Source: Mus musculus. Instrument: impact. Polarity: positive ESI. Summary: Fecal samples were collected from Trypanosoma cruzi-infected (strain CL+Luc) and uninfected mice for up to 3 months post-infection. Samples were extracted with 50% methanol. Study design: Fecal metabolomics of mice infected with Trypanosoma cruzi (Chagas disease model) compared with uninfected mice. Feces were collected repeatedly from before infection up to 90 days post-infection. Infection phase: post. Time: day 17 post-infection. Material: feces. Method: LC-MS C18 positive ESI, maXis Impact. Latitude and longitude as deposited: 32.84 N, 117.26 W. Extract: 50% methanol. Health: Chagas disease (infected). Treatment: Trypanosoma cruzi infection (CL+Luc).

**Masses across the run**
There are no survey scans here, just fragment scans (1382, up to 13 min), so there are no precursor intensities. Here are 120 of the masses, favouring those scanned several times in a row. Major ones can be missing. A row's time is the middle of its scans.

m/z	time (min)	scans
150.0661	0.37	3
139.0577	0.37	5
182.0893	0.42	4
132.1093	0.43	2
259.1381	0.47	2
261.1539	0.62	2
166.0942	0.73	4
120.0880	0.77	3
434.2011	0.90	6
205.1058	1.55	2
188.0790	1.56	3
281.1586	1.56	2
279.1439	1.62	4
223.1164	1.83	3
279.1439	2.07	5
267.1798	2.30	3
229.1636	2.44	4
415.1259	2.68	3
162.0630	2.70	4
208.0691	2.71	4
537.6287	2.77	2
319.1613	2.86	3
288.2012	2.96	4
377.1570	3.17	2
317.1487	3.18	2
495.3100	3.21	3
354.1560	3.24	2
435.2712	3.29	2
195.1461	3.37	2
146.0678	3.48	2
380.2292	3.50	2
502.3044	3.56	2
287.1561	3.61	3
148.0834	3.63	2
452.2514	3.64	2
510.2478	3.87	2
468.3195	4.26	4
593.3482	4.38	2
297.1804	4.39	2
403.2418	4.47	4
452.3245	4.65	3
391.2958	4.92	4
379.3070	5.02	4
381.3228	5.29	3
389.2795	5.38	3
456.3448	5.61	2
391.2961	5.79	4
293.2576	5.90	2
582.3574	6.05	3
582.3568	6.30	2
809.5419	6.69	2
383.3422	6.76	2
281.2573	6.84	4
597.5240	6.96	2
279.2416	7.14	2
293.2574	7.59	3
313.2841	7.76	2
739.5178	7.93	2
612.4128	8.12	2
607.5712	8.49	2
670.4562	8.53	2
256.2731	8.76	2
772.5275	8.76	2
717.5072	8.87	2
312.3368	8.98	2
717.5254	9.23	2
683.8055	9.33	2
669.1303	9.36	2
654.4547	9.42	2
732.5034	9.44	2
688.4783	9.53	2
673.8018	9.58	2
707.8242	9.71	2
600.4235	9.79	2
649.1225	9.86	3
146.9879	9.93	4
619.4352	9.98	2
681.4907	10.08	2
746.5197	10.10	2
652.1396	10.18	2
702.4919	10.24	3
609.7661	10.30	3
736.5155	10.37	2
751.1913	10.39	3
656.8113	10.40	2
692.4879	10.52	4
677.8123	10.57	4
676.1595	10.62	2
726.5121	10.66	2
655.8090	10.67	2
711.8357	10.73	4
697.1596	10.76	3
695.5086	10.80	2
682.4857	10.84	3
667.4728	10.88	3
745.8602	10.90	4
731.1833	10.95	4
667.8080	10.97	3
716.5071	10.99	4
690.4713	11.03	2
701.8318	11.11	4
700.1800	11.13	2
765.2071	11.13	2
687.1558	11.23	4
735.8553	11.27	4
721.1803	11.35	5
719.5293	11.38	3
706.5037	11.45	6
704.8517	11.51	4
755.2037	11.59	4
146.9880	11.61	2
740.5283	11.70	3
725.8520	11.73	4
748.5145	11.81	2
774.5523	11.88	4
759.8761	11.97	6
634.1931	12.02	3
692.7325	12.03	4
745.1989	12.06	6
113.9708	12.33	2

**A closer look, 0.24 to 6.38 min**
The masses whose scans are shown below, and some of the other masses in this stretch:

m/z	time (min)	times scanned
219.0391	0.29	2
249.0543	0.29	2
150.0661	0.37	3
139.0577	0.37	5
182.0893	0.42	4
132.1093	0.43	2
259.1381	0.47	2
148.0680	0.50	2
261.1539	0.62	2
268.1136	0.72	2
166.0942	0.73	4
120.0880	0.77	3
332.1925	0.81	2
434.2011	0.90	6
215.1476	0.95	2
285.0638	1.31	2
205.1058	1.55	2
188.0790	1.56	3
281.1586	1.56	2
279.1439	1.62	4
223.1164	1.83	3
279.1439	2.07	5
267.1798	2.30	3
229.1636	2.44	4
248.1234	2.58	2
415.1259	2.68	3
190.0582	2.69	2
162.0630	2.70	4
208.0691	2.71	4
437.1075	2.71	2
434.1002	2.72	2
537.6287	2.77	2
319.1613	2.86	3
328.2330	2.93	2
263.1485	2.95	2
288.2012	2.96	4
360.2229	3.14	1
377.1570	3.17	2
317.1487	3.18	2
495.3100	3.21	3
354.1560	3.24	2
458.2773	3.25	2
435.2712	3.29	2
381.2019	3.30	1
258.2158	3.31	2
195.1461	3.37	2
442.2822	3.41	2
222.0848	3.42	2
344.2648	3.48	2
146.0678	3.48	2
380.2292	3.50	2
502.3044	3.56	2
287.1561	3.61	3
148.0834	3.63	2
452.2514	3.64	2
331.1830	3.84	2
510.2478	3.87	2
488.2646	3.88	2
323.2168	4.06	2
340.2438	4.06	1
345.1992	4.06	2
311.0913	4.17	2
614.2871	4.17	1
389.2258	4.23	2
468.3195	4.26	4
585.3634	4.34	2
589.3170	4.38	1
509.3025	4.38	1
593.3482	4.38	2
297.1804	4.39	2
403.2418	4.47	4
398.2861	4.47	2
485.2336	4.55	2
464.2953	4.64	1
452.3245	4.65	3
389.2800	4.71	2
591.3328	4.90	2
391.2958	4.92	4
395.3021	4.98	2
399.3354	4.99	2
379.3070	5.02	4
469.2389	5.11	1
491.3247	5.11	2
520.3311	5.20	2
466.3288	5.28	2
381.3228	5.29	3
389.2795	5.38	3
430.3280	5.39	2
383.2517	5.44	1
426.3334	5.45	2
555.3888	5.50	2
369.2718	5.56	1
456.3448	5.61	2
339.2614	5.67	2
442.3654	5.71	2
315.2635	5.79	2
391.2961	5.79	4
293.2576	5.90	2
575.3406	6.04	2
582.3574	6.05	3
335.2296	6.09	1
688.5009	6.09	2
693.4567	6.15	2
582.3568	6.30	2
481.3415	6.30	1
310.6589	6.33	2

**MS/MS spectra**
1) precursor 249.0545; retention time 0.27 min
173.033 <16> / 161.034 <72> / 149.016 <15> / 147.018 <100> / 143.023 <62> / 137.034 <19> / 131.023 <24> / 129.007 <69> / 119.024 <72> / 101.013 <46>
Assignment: Candidate ion formulas, none certain: C8H13N2O5S+, score 0.10. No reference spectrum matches.

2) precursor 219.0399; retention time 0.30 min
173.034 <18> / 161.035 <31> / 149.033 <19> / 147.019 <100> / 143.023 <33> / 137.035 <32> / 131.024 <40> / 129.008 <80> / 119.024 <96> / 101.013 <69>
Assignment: Precursor loses CH2O2 to 173.034. Candidate ion formulas, none certain: C10H7N2O4+, score 0.66. If right, neutral C10H6N2O4, [M+H]+. Under C10H7N2O4+: peaks explained: 161.035 C8H5N2O2+, 137.035 C6H5N2O2+. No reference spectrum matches.

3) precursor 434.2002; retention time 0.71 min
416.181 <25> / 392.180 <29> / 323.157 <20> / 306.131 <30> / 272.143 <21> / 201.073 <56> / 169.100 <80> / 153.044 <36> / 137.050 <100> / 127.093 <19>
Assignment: No formula scored well. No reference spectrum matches.

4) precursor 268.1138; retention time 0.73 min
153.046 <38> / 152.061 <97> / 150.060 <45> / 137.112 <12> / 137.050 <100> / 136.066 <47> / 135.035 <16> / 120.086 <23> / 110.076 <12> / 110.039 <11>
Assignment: Candidate ion formulas, none certain: C12H18N3O2S+, score 0.10. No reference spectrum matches.

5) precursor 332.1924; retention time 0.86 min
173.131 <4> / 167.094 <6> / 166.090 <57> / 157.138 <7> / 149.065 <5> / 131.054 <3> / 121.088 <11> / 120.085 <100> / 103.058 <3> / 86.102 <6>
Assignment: Candidate ion formulas, none certain: C16H30NO4S+, score 0.11. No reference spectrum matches.

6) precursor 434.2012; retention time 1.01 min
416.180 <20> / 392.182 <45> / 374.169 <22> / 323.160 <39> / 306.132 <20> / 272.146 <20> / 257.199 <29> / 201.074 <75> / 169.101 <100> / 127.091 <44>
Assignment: Precursor loses C6H10O5 to 272.146. No formula scored well. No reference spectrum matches.

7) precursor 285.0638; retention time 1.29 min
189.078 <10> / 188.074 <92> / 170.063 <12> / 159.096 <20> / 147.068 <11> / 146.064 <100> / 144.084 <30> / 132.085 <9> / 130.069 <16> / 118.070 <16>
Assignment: Best ion formula, uncertain: C11H14N2O5P+. Some main peaks are unassigned, so the spectrum may be mixed.

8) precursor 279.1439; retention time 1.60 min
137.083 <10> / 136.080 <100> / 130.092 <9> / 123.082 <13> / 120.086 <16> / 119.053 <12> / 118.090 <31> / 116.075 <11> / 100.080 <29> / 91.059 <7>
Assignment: Best ion formula, uncertain: C12H23O7+. This spectrum alone may not be enough to confirm it. Some main peaks are unassigned, so the spectrum may be mixed.

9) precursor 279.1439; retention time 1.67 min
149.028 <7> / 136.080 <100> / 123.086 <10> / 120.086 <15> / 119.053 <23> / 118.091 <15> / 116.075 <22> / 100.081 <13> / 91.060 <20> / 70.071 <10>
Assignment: Best ion formula, uncertain: C12H23O7+. This spectrum alone may not be enough to confirm it. Some main peaks are unassigned, so the spectrum may be mixed.

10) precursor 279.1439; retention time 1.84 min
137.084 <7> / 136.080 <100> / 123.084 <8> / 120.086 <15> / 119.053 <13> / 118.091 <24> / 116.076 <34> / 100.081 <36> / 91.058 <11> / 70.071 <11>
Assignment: Best ion formula, uncertain: C12H23O7+. This spectrum alone may not be enough to confirm it. Some main peaks are unassigned, so the spectrum may be mixed.

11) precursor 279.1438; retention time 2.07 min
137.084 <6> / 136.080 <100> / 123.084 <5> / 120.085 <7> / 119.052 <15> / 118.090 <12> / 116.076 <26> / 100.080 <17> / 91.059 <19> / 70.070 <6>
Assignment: Best ion formula, uncertain: C12H23O7+. This spectrum alone may not be enough to confirm it. Some main peaks are unassigned, so the spectrum may be mixed.

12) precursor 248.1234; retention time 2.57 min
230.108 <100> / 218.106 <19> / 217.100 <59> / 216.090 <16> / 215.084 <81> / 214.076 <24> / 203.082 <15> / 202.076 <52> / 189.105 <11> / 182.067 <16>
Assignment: Reads as metal adduct ion. Confidence 0.51.

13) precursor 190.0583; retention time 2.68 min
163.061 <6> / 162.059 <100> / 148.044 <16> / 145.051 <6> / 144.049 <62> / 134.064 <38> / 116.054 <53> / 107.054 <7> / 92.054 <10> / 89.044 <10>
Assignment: Reads as aluminium adduct ion (AlC10H11O2+). Confidence 0.58.

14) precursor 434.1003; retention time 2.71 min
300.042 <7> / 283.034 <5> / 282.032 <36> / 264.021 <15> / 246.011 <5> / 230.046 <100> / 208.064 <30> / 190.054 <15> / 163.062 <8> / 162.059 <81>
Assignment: Candidate ion formulas, none certain: C15H21N3O10P+, score 0.09. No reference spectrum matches.

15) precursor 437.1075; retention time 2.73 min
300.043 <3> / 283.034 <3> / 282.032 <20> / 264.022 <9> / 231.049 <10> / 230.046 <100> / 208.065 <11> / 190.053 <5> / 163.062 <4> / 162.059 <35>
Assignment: Candidate ion formulas, none certain: C16H25N2O8S2+, score 0.09. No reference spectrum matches.

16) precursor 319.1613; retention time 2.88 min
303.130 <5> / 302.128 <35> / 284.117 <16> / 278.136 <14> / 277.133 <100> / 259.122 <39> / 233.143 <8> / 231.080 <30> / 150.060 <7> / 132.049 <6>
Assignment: Reads as metal adduct ion. Confidence 0.55.

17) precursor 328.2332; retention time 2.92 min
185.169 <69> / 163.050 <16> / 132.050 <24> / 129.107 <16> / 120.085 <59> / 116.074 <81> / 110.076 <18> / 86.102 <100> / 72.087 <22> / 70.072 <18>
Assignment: Best ion formula, uncertain: C14H34NO7+. This spectrum alone may not be enough to confirm it. Some main peaks are unassigned, so the spectrum may be mixed.

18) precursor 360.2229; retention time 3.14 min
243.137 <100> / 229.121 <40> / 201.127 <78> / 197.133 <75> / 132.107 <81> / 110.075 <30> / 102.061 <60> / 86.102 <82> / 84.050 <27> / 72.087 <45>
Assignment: No formula scored well. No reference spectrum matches.

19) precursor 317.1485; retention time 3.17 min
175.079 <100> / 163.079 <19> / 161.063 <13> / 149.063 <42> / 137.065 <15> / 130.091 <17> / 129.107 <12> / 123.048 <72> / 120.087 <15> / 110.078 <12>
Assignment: Best ion formula, uncertain: C15H22N2NaO4+. This ion alone may not settle the call. Some main peaks are unassigned, so the spectrum may be mixed.

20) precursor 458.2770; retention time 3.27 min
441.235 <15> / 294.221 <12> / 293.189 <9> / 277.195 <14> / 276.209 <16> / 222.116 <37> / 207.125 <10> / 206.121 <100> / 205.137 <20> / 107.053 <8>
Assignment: Best ion formula, uncertain: C23H40NO8+. This spectrum alone may not be enough to confirm it.

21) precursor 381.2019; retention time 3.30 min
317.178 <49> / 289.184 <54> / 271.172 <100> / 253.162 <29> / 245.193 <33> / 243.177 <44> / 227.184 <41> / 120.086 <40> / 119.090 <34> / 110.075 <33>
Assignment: No formula scored well. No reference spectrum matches.

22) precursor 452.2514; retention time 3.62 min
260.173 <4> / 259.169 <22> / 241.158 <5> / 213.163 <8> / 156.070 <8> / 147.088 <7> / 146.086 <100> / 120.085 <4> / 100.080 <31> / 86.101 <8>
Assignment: Best ion formula, uncertain: C20H38NO10+. This spectrum alone may not be enough to confirm it. Some main peaks are unassigned, so the spectrum may be mixed.

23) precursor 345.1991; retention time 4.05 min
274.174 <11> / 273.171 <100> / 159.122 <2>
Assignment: Candidate ion formulas, none certain: C20H29N2OS+, score 0.20. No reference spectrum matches.

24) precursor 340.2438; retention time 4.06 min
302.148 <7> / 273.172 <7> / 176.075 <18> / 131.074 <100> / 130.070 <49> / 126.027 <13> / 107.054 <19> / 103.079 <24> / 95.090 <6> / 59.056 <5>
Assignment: Candidate ion formulas, none certain: C18H34N3OS+, score 0.09. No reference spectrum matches.

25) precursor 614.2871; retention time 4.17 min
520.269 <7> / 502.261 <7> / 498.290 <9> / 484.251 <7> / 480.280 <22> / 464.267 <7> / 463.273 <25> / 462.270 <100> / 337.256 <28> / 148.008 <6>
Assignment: Tentatively 3-Sulfocholyltaurine, CC(CCC(=O)NCCS(=O)(=O)O)C1CCC2C3C(O)CC4CC(OS(=O)(=O)O)CCC4(C)C3CC(O)C12C or a related isomer (C26H45NO10S2, [M+NH4]+). The selected precursor is its M+1 isotope peak. Confidence 0.51.

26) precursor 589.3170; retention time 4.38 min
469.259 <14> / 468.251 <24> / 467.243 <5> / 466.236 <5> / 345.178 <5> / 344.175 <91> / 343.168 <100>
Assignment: Candidate ion formulas, none certain: C29H50O10P+, score 0.19. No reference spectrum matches.

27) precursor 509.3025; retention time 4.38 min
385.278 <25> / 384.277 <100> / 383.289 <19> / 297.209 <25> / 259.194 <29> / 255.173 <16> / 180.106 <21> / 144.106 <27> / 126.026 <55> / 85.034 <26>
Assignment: No formula scored well. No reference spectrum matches.

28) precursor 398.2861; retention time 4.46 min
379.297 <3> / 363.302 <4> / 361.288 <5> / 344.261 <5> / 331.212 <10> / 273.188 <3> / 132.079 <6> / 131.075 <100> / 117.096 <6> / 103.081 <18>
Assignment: Candidate ion formulas, none certain: C21H40N3O2S+, score 0.08. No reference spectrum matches.

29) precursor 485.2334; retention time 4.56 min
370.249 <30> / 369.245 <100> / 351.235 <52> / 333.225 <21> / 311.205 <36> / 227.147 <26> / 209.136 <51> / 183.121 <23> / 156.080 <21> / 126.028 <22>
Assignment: Best ion formula, uncertain: C24H38O8P+. This scan alone may not settle the call. Some main peaks are unassigned, so the spectrum may be mixed.

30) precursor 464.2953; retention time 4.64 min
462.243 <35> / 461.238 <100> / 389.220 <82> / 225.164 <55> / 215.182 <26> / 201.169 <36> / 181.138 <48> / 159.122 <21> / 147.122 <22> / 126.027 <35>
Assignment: No formula scored well. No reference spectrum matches.

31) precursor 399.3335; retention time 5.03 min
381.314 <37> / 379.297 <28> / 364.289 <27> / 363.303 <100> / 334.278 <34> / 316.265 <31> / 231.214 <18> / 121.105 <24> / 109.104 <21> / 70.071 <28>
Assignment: No formula scored well. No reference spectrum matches.

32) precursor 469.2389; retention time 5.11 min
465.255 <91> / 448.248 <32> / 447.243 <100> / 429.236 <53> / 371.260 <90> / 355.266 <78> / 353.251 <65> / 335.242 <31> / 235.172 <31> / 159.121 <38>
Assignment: Precursor loses H3PO4 to 371.260. No formula scored well. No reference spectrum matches.

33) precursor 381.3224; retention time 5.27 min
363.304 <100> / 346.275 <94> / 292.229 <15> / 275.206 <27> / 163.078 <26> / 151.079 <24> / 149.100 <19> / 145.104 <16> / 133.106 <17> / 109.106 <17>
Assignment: No formula scored well. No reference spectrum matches.

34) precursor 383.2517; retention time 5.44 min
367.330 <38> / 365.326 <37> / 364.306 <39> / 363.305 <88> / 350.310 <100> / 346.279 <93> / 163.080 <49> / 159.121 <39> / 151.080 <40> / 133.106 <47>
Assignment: No formula scored well. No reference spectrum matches.

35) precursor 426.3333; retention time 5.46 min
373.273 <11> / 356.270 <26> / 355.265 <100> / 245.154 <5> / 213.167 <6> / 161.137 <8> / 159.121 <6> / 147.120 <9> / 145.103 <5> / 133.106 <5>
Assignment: Small ions: 145.103 C11H13+. Candidate ion formulas, none certain: C23H44N3O4+, score 0.12. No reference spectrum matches.

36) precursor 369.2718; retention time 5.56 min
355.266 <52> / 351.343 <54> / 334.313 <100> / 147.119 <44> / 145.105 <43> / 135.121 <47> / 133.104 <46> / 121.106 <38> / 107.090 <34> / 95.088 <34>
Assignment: Small ions: 147.119 C11H15+. No formula scored well. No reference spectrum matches.

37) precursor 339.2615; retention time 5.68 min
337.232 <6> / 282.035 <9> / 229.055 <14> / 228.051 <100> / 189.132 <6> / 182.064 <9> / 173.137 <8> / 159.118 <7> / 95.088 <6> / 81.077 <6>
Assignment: No formula scored well. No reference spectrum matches.

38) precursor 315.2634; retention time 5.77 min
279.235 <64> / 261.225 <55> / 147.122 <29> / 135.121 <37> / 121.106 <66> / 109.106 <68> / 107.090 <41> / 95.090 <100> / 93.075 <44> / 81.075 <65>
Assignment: Best ion formula, uncertain: C17H35N2O3+. This spectrum alone may not be enough to confirm it. Some main peaks are unassigned, so the spectrum may be mixed.

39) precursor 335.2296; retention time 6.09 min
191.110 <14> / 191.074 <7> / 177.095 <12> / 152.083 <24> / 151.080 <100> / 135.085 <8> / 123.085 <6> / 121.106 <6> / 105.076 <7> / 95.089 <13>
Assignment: Candidate ion formulas, none certain: C17H35O4S+, score 0.21. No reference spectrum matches.

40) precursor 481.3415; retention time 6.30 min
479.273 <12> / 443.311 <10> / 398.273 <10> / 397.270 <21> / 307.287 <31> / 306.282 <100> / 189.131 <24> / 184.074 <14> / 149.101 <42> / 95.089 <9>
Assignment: No formula scored well. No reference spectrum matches.

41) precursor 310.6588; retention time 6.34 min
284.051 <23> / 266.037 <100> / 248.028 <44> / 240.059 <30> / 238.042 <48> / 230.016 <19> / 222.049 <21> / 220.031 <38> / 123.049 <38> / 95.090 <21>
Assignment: No formula scored well. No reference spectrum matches.

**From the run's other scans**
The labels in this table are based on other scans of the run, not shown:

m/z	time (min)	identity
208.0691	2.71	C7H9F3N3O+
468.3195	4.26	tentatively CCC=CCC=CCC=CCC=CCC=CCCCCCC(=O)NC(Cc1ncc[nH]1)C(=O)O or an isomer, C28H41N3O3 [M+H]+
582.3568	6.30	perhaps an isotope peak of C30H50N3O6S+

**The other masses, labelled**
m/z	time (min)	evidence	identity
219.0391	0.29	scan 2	unknown
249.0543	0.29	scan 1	unknown
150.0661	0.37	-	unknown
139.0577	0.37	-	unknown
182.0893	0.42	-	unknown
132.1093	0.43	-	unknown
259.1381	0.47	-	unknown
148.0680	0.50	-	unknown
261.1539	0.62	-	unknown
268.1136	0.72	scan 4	unknown
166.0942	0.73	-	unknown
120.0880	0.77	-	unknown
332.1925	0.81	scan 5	unknown
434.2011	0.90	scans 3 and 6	unknown
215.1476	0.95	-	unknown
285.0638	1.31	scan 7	tentatively C11H14N2O5P+ (the spectrum may be mixed)
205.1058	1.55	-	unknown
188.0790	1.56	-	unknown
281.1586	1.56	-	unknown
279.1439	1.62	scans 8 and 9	tentatively C12H23O7+ (the spectrum may be mixed)
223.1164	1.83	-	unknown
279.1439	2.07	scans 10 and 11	tentatively C12H23O7+ (the spectrum may be mixed)
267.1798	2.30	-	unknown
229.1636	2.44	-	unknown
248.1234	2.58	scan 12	probably a metal adduct ion
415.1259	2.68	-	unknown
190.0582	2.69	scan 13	probably an aluminium adduct ion
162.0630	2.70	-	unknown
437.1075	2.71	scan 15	unknown
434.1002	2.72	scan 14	unknown
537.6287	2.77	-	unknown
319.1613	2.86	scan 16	probably a metal adduct ion
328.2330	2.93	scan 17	tentatively C14H34NO7+ (the spectrum may be mixed)
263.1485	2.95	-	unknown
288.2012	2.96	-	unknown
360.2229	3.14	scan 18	unknown
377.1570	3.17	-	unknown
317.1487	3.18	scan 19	tentatively C15H22N2NaO4+ (the spectrum may be mixed)
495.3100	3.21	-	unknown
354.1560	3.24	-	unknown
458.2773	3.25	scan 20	tentatively C23H40NO8+
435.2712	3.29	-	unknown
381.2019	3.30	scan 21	unknown
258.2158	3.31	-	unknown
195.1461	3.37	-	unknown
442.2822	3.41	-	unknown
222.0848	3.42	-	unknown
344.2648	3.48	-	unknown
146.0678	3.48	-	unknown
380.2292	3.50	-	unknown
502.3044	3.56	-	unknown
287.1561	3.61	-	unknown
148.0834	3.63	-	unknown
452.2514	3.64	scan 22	tentatively C20H38NO10+ (the spectrum may be mixed)
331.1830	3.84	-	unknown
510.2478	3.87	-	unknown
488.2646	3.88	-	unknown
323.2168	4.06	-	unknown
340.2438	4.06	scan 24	unknown
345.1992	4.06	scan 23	unknown
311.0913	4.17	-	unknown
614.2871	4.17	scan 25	perhaps an isotope peak of C26H49N2O10S2+
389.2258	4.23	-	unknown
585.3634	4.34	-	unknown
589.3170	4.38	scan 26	unknown
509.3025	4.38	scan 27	unknown
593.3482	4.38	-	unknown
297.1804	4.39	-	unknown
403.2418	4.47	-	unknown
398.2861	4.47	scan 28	unknown
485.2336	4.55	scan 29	tentatively C24H38O8P+ (the spectrum may be mixed)
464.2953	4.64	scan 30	unknown
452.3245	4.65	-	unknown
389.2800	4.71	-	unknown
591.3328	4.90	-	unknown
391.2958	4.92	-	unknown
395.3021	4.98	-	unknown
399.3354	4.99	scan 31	unknown
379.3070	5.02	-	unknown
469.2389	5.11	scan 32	unknown
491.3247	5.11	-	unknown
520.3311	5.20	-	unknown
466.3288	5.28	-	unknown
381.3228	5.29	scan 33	unknown
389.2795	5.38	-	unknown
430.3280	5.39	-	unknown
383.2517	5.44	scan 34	unknown
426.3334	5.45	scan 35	unknown
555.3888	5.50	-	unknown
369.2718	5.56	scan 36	unknown
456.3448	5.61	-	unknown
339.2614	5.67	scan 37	unknown
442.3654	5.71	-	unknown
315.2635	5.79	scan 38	tentatively C17H35N2O3+ (the spectrum may be mixed)
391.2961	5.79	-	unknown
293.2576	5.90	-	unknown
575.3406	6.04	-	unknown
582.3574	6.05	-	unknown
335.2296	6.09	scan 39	unknown
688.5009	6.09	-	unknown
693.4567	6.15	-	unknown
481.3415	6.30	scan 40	unknown
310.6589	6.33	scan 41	unknown